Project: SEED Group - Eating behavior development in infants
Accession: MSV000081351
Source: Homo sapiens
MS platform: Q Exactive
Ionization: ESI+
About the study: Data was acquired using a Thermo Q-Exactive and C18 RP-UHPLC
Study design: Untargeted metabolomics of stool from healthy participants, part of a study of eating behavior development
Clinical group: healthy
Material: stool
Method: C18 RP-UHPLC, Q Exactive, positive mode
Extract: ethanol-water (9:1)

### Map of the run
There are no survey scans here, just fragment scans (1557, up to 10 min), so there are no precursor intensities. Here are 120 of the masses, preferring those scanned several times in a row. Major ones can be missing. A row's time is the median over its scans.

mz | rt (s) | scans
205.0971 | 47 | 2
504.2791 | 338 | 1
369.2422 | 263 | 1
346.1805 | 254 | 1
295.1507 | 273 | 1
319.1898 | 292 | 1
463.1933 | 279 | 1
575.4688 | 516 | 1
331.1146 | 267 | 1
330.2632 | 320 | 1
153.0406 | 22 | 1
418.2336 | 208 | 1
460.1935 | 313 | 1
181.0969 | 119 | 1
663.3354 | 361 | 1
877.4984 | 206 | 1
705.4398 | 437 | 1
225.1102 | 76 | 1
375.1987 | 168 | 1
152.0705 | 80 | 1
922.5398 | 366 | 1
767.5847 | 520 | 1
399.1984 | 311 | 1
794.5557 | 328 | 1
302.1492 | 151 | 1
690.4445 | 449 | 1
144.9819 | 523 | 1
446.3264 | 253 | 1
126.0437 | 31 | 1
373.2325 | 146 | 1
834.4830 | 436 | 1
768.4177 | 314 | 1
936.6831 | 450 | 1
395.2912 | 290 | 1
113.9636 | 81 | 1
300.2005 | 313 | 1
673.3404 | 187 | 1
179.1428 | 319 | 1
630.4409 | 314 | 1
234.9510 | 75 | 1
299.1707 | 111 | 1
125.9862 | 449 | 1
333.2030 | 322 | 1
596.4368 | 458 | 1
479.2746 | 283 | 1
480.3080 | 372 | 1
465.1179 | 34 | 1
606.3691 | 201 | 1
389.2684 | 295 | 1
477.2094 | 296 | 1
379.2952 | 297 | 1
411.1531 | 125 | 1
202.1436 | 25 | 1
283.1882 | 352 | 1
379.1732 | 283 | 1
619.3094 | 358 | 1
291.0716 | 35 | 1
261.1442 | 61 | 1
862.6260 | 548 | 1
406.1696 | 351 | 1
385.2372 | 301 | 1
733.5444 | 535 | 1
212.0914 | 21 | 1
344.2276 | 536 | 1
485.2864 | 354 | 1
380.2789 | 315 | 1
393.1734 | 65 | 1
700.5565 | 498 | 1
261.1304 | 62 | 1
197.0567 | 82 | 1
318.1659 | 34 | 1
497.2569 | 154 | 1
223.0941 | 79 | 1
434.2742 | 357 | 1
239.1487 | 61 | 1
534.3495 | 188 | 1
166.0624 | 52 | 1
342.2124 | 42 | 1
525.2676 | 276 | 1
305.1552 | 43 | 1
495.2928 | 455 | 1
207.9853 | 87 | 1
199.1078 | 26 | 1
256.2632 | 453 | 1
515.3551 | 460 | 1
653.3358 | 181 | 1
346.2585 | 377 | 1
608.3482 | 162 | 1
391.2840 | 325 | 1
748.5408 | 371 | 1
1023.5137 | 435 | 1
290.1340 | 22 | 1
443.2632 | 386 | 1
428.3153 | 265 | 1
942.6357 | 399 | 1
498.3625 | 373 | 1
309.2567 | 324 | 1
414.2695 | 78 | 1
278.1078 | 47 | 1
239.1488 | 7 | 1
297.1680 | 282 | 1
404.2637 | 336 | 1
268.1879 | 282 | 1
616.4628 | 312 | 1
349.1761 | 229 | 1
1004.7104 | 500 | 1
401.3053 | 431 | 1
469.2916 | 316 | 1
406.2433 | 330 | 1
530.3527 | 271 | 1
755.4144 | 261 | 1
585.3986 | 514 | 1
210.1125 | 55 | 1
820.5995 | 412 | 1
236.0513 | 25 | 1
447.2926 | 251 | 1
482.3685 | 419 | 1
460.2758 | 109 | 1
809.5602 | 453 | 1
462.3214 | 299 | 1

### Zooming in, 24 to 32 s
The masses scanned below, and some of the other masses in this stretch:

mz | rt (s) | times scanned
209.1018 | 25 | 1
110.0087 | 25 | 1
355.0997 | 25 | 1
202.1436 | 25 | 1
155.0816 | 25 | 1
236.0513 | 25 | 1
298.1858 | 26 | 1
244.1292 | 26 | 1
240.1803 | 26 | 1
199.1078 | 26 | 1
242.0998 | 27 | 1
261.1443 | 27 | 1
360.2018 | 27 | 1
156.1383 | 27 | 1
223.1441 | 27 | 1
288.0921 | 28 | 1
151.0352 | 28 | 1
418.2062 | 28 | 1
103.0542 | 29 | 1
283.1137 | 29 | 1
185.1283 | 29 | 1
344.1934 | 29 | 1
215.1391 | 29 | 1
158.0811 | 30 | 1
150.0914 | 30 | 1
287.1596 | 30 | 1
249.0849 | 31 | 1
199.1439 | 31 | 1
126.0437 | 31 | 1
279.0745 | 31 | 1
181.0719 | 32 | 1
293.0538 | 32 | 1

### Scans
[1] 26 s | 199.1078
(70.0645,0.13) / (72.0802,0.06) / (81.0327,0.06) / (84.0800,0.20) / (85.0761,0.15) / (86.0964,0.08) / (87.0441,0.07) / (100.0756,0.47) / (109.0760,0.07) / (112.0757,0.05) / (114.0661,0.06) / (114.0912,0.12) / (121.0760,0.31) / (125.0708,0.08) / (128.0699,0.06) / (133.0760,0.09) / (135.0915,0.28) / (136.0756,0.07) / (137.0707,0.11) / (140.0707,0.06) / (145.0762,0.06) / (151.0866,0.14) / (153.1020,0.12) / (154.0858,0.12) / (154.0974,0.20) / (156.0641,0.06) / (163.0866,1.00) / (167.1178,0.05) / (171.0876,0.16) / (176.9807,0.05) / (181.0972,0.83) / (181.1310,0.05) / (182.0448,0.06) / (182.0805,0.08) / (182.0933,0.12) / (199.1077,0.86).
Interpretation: C9H15N2O3+; most likely C9H14N2O3 as [M+H]+. No structure assigned.
Chance of each structure for C9H14N2O3 [M+H]+: 36% 2-Methyl-3-(2',3',4'-trihydroxybutyl)pyrazine, Cc1nccnc1CC(O)C(O)CO; 13% 4-(6-methylpyrazin-2-yl)butane-1,2,3-triol, Cc1cncc(CC(O)C(O)CO)n1; 51% other
Annotated peaks: 70.0645: C4H8N+; 72.0802: C4H10N+; 81.0327: C5H5O+; 84.0800: C5H10N+; 85.0761: C4H9N2+; 86.0964: C5H12N+; 87.0441: C4H7O2+; 100.0756: C5H10NO+ (loss of C4H5NO2); 109.0760: C6H9N2+ (loss of C3H6O3); 112.0757: C6H10NO+ (loss of C3H5NO2); 114.0912: C6H12NO+ (loss of C3H3NO2); 121.0760: C7H9N2+ (loss of C2H6O3); 125.0708: C6H9N2O+ (loss of C3H6O2); 128.0699: C6H10NO2+ (loss of C3H5NO); 135.0915: C8H11N2+ (loss of CH2O2 + H2O); 136.0756: C8H10NO+ (loss of CH5NO2); 137.0707: C7H9N2O+ (loss of C2H6O2); 140.0707: C7H10NO2+ (loss of C2H5NO); 145.0762: C9H9N2+ (loss of 3 H2O); 151.0866: C8H11N2O+ (loss of CH4O2); 153.1020: C8H13N2O+ (loss of CH2O2); 154.0858: C8H12NO2+ (loss of CH3NO); 163.0866: C9H11N2O+ (loss of 2 H2O); 181.0972: C9H13N2O2+ (loss of H2O); 182.0805: C9H12NO3+ (loss of NH3); 199.1077: C9H15N2O3+ (precursor)

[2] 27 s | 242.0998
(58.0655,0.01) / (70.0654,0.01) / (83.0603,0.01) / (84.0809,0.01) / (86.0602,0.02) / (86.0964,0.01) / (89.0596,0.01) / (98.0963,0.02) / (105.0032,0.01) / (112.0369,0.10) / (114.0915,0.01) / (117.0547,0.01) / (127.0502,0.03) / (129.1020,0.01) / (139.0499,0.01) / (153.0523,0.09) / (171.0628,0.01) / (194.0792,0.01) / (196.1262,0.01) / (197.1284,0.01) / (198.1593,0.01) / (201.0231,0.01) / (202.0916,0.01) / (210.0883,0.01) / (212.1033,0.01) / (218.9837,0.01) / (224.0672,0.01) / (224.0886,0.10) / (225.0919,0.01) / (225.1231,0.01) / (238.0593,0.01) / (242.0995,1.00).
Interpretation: Likely pantothenic acid, CC(C)(CO)C(O)C(=O)NCCC(=O)O (C9H17NO5, [M+Na]+).
Chance of each structure for C9H17NO5 [M+Na]+: 80% pantothenic acid, CC(C)(CO)C(O)C(=O)NCCC(=O)O; 20% other
Annotated peaks: 58.0655: C3H8N+; 70.0654: C4H8N+; 84.0809: C5H10N+; 86.0602: C4H8NO+; 86.0964: C5H12N+; 89.0596: C4H9O2+; 98.0963: C6H12N+; 112.0369: C3H7NNaO2+; 114.0915: C6H12NO+; 117.0547: C5H9O3+; 153.0523: C6H10NaO3+ (loss of C3H7NO2); 171.0628: C6H12NaO4+ (loss of C3H5NO); 194.0792: C8H13NNaO3+ (loss of CH4O2); 224.0886: C9H15NNaO4+ (loss of H2O); 242.0995: C9H17NNaO5+ (precursor)

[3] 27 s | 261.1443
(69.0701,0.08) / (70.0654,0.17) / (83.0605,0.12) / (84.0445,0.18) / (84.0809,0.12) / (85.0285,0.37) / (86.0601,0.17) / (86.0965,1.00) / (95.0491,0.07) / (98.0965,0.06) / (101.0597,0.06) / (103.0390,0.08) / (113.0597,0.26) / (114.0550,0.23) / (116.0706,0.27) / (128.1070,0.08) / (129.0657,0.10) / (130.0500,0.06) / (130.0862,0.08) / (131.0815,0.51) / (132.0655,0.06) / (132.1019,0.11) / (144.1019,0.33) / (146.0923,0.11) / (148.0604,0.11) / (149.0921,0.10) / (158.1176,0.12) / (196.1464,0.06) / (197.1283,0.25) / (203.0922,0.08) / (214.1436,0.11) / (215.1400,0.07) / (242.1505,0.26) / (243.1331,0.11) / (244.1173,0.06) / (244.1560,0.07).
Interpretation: C11H21N2O5+; most likely C11H20N2O5 as [M+H]+. No structure assigned. Likely class: Carboxylic acids and derivatives.
Annotated peaks: 69.0701: C5H9+; 70.0654: C4H8N+; 83.0605: C4H7N2+; 84.0445: C4H6NO+; 84.0809: C5H10N+; 85.0285: C4H5O2+; 86.0601: C4H8NO+; 86.0965: C5H12N+; 95.0491: C6H7O+; 98.0965: C6H12N+; 101.0597: C5H9O2+; 103.0390: C4H7O3+; 113.0597: C6H9O2+; 114.0550: C5H8NO2+; 116.0706: C5H10NO2+; 128.1070: C7H14NO+; 129.0657: C5H9N2O2+; 130.0500: C5H8NO3+; 130.0862: C6H12NO2+; 131.0815: C5H11N2O2+; 132.0655: C5H10NO3+; 132.1019: C6H14NO2+; 144.1019: C7H14NO2+; 148.0604: C5H10NO4+; 149.0921: C5H13N2O3+; 158.1176: C8H16NO2+; 197.1283: C10H17N2O2+ (loss of CH2O2 + H2O); 203.0922: C9H15O5+ (loss of C2H6N2); 215.1400: C10H19N2O3+ (loss of CH2O2); 243.1331: C11H19N2O4+ (loss of H2O); 244.1173: C11H18NO5+ (loss of NH3)

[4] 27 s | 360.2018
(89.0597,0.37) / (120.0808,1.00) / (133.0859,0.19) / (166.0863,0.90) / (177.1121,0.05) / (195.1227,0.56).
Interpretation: Tentative formulas, best first: C17H30NO7+, score 0.82. Assuming C17H30NO7+: peaks explained: 195.1227 C8H19O5+, 177.1121 C8H17O4+, 166.0863 C9H12NO2+, 89.0597 C4H9O2+.

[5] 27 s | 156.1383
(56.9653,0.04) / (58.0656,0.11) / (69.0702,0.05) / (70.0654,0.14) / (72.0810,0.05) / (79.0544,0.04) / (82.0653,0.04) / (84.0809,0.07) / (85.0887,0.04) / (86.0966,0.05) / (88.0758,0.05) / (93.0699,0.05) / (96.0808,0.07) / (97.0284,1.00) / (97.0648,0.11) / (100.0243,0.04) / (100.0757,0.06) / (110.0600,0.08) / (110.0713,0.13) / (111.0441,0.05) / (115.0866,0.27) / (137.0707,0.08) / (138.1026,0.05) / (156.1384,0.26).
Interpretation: Best ion formula, uncertain: C9H18NO+. Some main peaks are unassigned, so the spectrum may be mixed.

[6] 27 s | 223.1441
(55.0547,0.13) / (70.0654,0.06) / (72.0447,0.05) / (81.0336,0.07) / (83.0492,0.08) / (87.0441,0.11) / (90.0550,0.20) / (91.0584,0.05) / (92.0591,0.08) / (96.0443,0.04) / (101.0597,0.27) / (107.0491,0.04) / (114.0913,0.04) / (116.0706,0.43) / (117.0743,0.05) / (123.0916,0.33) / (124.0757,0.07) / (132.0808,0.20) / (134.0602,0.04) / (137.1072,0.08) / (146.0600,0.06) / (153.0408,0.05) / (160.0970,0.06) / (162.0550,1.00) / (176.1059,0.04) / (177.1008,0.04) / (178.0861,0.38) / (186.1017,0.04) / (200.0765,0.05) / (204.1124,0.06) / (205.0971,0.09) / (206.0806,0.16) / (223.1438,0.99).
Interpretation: The ion is C12H19N2O2+. This scan alone may not settle the call.
Annotated peaks: 55.0547: C4H7+; 70.0654: C4H8N+; 72.0447: C3H6NO+; 81.0336: C5H5O+; 83.0492: C5H7O+; 87.0441: C4H7O2+; 90.0550: C3H8NO2+; 96.0443: C5H6NO+; 101.0597: C5H9O2+; 107.0491: C7H7O+; 114.0913: C6H12NO+; 116.0706: C5H10NO2+; 123.0916: C7H11N2+; 124.0757: C7H10NO+ (loss of C5H9NO); 132.0808: C9H10N+ (loss of C3H9NO2); 134.0602: C8H8NO+ (loss of C4H11NO); 137.1072: C8H13N2+ (loss of C4H6O2); 146.0600: C9H8NO+; 178.0861: C10H12NO2+ (loss of C2H7N); 223.1438: C12H19N2O2+ (precursor)

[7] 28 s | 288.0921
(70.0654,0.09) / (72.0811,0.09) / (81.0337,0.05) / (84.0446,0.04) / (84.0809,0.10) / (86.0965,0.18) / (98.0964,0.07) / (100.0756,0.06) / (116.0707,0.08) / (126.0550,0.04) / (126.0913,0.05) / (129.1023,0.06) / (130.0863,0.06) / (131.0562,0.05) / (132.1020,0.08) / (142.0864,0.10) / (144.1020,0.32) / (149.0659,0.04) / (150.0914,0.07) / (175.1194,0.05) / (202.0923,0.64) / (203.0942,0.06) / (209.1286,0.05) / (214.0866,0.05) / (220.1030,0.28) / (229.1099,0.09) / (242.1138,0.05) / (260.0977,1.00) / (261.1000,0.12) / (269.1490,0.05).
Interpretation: Losses from the precursor: CO to 260.0977, C3H2O3 to 202.0923. Small ions: 144.1020 C7H14NO2+, 142.0864 C7H12NO2+, 132.1020 C6H14NO2+, 86.0965 C5H12N+, 84.0809 C5H10N+, 72.0811 C4H10N+, 70.0654 C4H8N+. Possible markers: 86.0965 (leucine or isoleucine immonium).

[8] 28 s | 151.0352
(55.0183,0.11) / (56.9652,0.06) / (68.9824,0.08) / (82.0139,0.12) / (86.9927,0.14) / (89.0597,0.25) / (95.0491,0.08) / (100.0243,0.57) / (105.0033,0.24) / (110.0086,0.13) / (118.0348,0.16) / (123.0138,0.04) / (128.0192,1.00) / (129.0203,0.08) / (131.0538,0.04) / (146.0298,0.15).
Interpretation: Reads as magnesium adduct ion (MgC5H7N2O2+).

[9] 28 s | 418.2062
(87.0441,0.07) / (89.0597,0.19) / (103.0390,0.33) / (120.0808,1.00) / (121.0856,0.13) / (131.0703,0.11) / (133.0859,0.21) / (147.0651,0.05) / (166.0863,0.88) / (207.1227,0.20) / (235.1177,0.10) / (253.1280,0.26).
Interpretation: Tentative formulas, best first: C19H32NO9+, score 0.82. If right, neutral C19H28O9, [M+NH4]+. Assuming C19H32NO9+: assigned ions: 253.1280 C10H21O7+, 235.1177 C10H19O6+, 207.1227 C9H19O5+, 166.0863 C9H12NO2+, 147.0651 C6H11O4+, 131.0703 C6H11O3+, 103.0390 C4H7O3+, 89.0597 C4H9O2+, 87.0441 C4H7O2+.

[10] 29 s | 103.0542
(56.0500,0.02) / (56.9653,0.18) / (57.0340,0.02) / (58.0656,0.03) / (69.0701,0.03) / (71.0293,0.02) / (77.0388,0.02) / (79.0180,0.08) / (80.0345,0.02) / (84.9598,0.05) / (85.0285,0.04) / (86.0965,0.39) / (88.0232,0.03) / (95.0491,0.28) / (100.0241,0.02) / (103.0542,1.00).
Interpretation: No annotation.

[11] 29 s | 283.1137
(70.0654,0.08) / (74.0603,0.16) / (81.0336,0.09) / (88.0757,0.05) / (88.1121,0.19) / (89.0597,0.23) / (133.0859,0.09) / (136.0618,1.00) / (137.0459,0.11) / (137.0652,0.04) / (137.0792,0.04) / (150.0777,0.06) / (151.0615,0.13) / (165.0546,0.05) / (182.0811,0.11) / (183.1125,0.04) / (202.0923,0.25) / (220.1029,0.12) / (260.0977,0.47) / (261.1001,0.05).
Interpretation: Small ions: 89.0597 C4H9O2+, 88.0757 C4H10NO+, 81.0336 C5H5O+, 74.0603 C3H8NO+, 70.0654 C4H8N+. Possible markers: 89.0597 (polyethylene glycol unit).

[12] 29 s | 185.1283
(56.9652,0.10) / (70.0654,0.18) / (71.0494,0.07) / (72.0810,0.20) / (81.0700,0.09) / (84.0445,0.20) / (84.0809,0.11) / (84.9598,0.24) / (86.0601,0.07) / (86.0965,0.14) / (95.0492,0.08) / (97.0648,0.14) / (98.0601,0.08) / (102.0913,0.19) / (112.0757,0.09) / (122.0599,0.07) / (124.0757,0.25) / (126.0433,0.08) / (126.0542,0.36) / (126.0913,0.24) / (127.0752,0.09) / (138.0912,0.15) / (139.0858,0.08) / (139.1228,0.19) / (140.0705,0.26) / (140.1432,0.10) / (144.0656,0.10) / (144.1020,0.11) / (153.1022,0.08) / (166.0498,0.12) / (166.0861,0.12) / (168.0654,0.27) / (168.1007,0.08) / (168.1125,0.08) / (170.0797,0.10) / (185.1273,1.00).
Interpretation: The ion is C9H17N2O2+.
Annotated peaks: 70.0654: C4H8N+; 71.0494: C4H7O+; 72.0810: C4H10N+; 81.0700: C6H9+; 84.0445: C4H6NO+; 84.0809: C5H10N+; 86.0601: C4H8NO+ (loss of C5H9NO); 86.0965: C5H12N+ (loss of C4H5NO2); 95.0492: C6H7O+ (loss of C3H10N2O); 97.0648: C6H9O+ (loss of C3H8N2O); 98.0601: C5H8NO+ (loss of C4H9NO); 102.0913: C5H12NO+ (loss of C4H5NO); 112.0757: C6H10NO+ (loss of C3H7NO); 122.0599: C7H8NO+; 124.0757: C7H10NO+ (loss of C2H7NO); 126.0542: C6H8NO2+ (loss of C3H9N); 126.0913: C7H12NO+ (loss of C2H5NO); 127.0752: C7H11O2+ (loss of C2H6N2); 138.0912: C8H12NO+ (loss of CH5NO); 139.0858: C7H11N2O+ (loss of C2H6O); 139.1228: C8H15N2+ (loss of CH2O2); 140.0705: C7H10NO2+ (loss of C2H7N); 144.1020: C7H14NO2+ (loss of C2H3N); 153.1022: C8H13N2O+ (loss of CH4O); 185.1273: C9H17N2O2+ (precursor)

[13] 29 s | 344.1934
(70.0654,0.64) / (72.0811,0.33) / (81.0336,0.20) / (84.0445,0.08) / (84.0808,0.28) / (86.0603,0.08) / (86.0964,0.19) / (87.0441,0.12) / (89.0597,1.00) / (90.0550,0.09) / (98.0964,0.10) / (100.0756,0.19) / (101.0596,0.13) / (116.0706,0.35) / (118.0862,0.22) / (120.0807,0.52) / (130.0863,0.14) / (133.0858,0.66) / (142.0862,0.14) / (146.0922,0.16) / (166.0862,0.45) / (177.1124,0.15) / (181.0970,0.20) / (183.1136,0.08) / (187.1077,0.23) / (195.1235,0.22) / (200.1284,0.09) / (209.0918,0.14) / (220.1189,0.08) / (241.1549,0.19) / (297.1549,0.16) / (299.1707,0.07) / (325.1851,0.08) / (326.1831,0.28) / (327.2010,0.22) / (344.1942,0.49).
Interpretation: Tentative formulas, best first: C14H26N5O5+, score 0.58. If right, neutral C14H25N5O5, [M+H]+. Assuming C14H26N5O5+: fragments: 326.1831 C14H24N5O4+, 299.1707 C13H23N4O4+, 297.1549 C13H21N4O4+, 241.1549 C12H21N2O3+, 220.1189 C9H18NO5+, 209.0918 C10H13N2O3+, 200.1284 C10H18NO3+, 187.1077 C8H15N2O3+, 183.1136 C9H15N2O2+, 181.0970 C9H13N2O2+, 177.1124 C8H17O4+, 166.0862 C9H12NO2+, 146.0922 C5H12N3O2+, 142.0862 C7H12NO2+, 130.0863 C6H12NO2+, 120.0807 C8H10N+, 118.0862 C5H12NO2+, 116.0706 C5H10NO2+, 101.0596 C5H9O2+, 100.0756 C5H10NO+, 98.0964 C6H12N+, 90.0550 C3H8NO2+, 89.0597 C4H9O2+, 87.0441 C4H7O2+, 86.0964 C5H12N+, 86.0603 C4H8NO+, 84.0808 C5H10N+, 84.0445 C4H6NO+, 81.0336 C5H5O+, 72.0811 C4H10N+, 70.0654 C4H8N+. Losses from the precursor: H2O to 326.1831.

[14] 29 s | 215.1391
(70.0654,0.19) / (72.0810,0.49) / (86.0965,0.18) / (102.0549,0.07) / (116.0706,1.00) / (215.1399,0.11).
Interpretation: [M+H]+ of Valylproline (C10H18N2O3); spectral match. O=C(O)C1CCCN1C(=O)C(N)C(C)C. Belongs to Carboxylic acids and derivatives.
Annotated peaks: 70.0654: C4H8N+ pyrrolinium (proline/pyrrolidine immonium); 72.0810: C4H10N+ valine immonium; 86.0965: C5H12N+; 116.0706: C5H10NO2+ from *N1CCCC1C(=O)O; 215.1399: C10H19N2O3+ (precursor)

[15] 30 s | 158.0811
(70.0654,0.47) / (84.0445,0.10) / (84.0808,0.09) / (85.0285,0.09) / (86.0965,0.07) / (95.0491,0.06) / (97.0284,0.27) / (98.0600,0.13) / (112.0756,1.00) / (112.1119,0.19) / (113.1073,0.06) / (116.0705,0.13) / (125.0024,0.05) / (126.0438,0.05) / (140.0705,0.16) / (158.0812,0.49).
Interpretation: The ion is C7H12NO3+.
Annotated peaks: 70.0654: C4H8N+ (loss of C3H4O3); 84.0445: C4H6NO+ (loss of C3H6O2); 84.0808: C5H10N+ (loss of C2H2O3); 85.0285: C4H5O2+ (loss of C3H7NO); 86.0965: C5H12N+ (loss of C2O3); 95.0491: C6H7O+ (loss of CH5NO2); 97.0284: C5H5O2+ (loss of C2H7NO); 98.0600: C5H8NO+ (loss of C2H4O2); 112.0756: C6H10NO+ (loss of CH2O2); 116.0705: C5H10NO2+ (loss of C2H2O); 140.0705: C7H10NO2+ (loss of H2O); 158.0812: C7H12NO3+ (precursor)

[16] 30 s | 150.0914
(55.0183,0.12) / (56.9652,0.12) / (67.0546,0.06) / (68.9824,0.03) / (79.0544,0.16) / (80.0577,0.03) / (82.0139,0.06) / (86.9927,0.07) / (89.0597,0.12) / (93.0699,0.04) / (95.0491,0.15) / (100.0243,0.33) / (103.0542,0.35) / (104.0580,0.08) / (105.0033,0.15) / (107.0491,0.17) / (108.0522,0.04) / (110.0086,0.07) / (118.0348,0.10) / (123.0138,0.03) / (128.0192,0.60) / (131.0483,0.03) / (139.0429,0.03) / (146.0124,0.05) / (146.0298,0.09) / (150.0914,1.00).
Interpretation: Best ion formula, uncertain: C9H12NO+.

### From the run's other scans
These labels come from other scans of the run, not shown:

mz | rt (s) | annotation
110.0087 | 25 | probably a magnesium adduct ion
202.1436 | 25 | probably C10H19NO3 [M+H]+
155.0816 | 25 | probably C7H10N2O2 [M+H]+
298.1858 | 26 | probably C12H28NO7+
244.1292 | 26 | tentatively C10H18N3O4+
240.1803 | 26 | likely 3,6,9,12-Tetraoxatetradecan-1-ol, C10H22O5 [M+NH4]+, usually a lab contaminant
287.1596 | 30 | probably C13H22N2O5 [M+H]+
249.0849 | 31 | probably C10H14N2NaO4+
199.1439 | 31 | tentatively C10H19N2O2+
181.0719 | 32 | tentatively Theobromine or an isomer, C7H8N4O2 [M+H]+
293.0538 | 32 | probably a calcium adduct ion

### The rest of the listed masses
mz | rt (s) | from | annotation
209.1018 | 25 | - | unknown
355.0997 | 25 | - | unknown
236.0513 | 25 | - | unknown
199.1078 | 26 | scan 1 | probably C9H14N2O3 [M+H]+
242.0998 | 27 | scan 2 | likely pantothenic acid, C9H17NO5 [M+Na]+
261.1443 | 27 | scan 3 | probably C11H20N2O5 [M+H]+
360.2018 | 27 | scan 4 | unknown
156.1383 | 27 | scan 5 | tentatively C9H18NO+ (the spectrum may be mixed)
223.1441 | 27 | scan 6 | probably C12H19N2O2+
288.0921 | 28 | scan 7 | unknown
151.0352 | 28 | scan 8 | probably a magnesium adduct ion
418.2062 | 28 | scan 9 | unknown
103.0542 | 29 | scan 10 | unknown
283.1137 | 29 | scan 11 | unknown
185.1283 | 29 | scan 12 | C9H17N2O2+
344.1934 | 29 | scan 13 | unknown
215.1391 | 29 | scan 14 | putatively Valylproline, C10H18N2O3 [M+H]+
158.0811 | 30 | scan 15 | C7H12NO3+
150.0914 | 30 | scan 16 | tentatively C9H12NO+
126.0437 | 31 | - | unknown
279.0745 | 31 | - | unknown